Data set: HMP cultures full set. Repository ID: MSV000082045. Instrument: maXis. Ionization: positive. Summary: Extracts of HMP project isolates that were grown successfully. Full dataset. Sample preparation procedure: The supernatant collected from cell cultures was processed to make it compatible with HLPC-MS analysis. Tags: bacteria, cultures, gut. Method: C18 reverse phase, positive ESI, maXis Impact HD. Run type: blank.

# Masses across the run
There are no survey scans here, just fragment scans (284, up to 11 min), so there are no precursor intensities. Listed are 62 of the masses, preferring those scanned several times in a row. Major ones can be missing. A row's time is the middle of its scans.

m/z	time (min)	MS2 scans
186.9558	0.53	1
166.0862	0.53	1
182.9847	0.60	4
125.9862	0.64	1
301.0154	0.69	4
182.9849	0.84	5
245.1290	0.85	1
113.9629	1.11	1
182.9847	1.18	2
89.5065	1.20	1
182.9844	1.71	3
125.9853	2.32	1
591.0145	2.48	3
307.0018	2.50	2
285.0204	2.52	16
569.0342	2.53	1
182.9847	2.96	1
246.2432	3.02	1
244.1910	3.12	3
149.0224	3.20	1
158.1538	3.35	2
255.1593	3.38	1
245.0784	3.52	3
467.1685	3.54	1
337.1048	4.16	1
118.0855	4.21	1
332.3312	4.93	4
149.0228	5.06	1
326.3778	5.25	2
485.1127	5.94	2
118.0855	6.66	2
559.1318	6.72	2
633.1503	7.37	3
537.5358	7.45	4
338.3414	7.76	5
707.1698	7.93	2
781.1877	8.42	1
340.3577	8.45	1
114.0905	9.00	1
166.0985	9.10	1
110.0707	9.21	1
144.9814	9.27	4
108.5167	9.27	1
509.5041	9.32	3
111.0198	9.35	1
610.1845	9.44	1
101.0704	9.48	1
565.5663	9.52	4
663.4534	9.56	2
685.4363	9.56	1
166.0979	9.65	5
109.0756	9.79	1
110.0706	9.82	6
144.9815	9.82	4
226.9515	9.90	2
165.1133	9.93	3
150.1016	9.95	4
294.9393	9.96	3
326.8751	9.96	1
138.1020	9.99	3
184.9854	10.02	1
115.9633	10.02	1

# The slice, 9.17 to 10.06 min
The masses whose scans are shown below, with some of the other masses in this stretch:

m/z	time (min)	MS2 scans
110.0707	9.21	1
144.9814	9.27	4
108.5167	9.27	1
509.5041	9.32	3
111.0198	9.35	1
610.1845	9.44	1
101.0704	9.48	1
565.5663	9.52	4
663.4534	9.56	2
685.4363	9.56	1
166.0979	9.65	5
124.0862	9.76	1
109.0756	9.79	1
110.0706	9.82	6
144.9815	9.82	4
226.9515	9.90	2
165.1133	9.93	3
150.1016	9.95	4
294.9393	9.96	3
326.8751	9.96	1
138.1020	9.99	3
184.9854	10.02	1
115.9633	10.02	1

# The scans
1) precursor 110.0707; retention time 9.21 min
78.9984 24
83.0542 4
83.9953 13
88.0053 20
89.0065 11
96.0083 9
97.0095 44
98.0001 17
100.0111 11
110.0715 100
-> Best ion formula, uncertain: C5H8N3+. This scan alone may not settle the call.

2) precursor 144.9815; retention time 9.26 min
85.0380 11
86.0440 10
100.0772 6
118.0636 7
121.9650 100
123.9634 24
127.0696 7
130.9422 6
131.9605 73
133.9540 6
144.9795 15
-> Likely inorganic or metal-containing ion. (p = 0.80)

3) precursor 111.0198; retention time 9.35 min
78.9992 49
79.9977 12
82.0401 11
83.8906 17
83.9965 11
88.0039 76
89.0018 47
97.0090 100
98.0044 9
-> Best ion formula, uncertain: C2H8O3P+. This scan alone may not settle the call. Much of the strong signal is not assigned to this ion.

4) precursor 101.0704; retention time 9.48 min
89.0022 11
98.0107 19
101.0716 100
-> Best ion formula, uncertain: C4H9N2O+. This scan alone may not settle the call.

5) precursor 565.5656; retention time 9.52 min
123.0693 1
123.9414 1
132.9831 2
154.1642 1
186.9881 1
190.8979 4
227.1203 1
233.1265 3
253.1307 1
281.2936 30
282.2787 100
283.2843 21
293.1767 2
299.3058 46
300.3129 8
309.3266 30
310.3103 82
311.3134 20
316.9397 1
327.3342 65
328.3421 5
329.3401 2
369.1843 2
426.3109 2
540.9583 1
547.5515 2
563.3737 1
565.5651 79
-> Likely N-[2-(hexadecanoylamino)ethyl]octadecanamide, CCCCCCCCCCCCCCCCCC(=O)NCCNC(=O)CCCCCCCCCCCCCCC or a close isomer (C36H72N2O2, [M+H]+). (p = 0.73). Likely class: Fatty Acyls.
Annotated peaks:
- m/z 565.5651 precursor
- m/z 327.3342 C20H43N2O+
- m/z 310.3103 C20H40NO+
- m/z 309.3266 C20H41N2+
- m/z 299.3058 C18H39N2O+
- m/z 282.2787 C18H36NO+
- m/z 281.2936 C18H37N2+

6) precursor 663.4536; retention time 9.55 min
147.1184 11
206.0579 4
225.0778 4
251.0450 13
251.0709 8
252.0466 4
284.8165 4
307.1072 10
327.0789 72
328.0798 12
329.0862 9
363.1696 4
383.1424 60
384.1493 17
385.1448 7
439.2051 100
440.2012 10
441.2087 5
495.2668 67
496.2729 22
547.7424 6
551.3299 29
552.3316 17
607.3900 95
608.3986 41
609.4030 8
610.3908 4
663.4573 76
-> Tentative: Tris(2,4-di-tert-butylphenyl)phosphate (C42H63O4P, [M+H]+), CC(C)(C)c1ccc(OP(=O)(Oc2ccc(C(C)(C)C)cc2C(C)(C)C)Oc2ccc(C(C)(C)C)cc2C(C)(C)C)c(C(C)(C)C)c1, or a close isomer. Belongs to Organic acids and derivatives > Organic phosphoric acids and derivatives.
Annotated peaks:
- m/z 663.4573 precursor
- m/z 608.3986 C38H57O4P+•
- m/z 607.3900 C38H56O4P+
- m/z 552.3316 C34H49O4P+•
- m/z 551.3299 C34H48O4P+
- m/z 495.2668 C30H40O4P+
- m/z 439.2051 C26H32O4P+
- m/z 384.1493 C22H25O4P+•
- m/z 383.1424 C22H24O4P+

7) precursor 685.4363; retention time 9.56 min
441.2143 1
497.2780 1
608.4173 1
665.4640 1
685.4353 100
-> Appears at about the same time as scan 6, and the two masses fit one molecule, C42H63O4P, as [M+H]+ there and [M+Na]+ here. The ion is then C42H63NaO4P+.

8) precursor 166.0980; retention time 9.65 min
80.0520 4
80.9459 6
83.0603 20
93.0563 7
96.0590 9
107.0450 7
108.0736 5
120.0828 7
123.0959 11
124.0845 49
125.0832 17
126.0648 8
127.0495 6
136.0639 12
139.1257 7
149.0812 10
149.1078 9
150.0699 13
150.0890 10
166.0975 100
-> Ion formula C8H12N3O+; adduct and structure open. This scan alone may not settle the call.

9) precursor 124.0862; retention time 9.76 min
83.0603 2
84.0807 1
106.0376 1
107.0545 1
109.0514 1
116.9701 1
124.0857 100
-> Best ion formula, uncertain: C6H10N3+.

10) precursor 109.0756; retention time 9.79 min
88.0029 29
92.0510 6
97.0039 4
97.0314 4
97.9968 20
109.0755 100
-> Best ion formula, uncertain: C6H9N2+. This scan alone may not settle the call.

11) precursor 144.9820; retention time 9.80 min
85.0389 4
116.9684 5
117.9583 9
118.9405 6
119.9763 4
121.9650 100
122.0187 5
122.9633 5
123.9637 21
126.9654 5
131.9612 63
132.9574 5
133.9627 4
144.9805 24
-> Likely inorganic or metal-containing ion. (p = 0.80)

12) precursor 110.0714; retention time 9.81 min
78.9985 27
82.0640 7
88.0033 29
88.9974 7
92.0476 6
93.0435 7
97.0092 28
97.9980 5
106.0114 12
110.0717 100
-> C5H8N3+; most likely C5H7N3 as [M+H]+. No structure assigned.

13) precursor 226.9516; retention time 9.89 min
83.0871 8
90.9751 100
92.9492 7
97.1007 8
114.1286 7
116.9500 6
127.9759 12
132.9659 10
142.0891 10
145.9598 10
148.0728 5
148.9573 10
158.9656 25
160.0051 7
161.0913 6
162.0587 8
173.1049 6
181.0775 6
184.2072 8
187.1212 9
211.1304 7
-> Best ion formula, uncertain: C5H7O4S3+. This scan alone may not settle the call. Much of the strong signal is not assigned to this ion.

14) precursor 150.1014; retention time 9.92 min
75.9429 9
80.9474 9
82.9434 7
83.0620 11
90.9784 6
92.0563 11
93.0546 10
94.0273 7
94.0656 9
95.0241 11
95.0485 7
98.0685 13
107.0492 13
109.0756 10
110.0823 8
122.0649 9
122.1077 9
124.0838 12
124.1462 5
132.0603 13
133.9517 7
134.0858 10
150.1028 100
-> Best ion formula, uncertain: C8H12N3+. This scan alone may not settle the call.

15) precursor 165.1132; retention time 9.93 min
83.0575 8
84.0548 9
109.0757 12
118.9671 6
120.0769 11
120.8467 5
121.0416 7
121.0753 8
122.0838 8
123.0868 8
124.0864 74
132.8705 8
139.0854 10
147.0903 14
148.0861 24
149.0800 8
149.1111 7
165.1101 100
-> Neutral losses: NH3 to 148.0861. Formula candidates: C8H13N4+ 0.83. If right, neutral C8H12N4, [M+H]+. If C8H13N4+: assigned product ions: 148.0861 C8H10N3+, 124.0864 C6H10N3+, 121.0753 C7H9N2+, 109.0757 C6H9N2+, 84.0548 C3H6N3+. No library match.

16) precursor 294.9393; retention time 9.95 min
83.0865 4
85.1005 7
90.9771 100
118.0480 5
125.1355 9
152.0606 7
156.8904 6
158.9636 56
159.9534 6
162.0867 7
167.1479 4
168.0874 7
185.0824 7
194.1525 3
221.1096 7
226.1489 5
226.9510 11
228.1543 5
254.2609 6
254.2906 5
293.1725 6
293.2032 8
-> Likely salt cluster ion. (p = 0.97)

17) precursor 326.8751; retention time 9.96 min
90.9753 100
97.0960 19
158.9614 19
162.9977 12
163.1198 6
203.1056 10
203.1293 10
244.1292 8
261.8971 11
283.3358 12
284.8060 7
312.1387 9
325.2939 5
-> Reads as salt cluster ion (C2H6O6Cl2Na4K+). (p = 0.97)

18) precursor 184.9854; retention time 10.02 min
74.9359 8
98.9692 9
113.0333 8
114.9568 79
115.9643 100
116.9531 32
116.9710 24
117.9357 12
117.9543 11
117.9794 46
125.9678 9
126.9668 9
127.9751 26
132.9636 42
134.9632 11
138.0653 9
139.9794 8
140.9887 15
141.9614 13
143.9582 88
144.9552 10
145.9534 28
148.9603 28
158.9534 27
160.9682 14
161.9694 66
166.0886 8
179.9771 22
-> Likely inorganic or metal-containing ion. (p = 0.80)

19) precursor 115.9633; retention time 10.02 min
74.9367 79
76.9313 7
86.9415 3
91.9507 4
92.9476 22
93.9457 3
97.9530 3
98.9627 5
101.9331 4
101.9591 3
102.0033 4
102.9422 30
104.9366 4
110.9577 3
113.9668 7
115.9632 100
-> Likely inorganic or metal-containing ion. (p = 0.80)

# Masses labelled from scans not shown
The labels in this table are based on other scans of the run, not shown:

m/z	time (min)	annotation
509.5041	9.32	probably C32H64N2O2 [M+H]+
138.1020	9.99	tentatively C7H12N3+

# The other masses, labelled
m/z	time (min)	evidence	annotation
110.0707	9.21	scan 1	tentatively C5H8N3+
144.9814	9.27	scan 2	probably an inorganic or metal-containing ion
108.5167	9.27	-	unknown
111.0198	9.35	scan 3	tentatively C2H8O3P+ (the spectrum may be mixed)
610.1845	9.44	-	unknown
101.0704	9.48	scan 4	tentatively C4H9N2O+
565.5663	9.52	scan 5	likely N-[2-(hexadecanoylamino)ethyl]octadecanamide or an isomer, C36H72N2O2 [M+H]+, usually a lab contaminant
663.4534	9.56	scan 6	tentatively Tris(2,4-di-tert-butylphenyl)phosphate or an isomer, C42H63O4P [M+H]+, usually a lab contaminant
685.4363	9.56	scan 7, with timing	probably [M+Na]+ of the molecule that gives 663.4534 (tentatively Tris(2,4-di-tert-butylphenyl)phosphate or an isomer), usually a lab contaminant
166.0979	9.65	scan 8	probably C8H12N3O+
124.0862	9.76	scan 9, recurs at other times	tentatively C6H10N3+ (perhaps background, or a peak's tail)
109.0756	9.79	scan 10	tentatively C6H9N2+
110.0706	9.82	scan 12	probably C5H7N3 [M+H]+
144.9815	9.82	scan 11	probably an inorganic or metal-containing ion
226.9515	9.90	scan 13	tentatively C5H7O4S3+ (the spectrum may be mixed)
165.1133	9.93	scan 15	unknown
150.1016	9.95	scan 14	tentatively C8H12N3+
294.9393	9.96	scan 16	probably a salt cluster ion
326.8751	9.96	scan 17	probably a salt cluster ion
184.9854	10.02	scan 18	probably an inorganic or metal-containing ion
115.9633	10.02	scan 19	probably an inorganic or metal-containing ion

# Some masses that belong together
- At 9.56 min, 2 masses probably come from one molecule, tentatively Tris(2,4-di-tert-butylphenyl)phosphate or an isomer (C42H63O4P), usually a lab contaminant: 663.4534 [M+H]+ and 685.4363 [M+Na]+.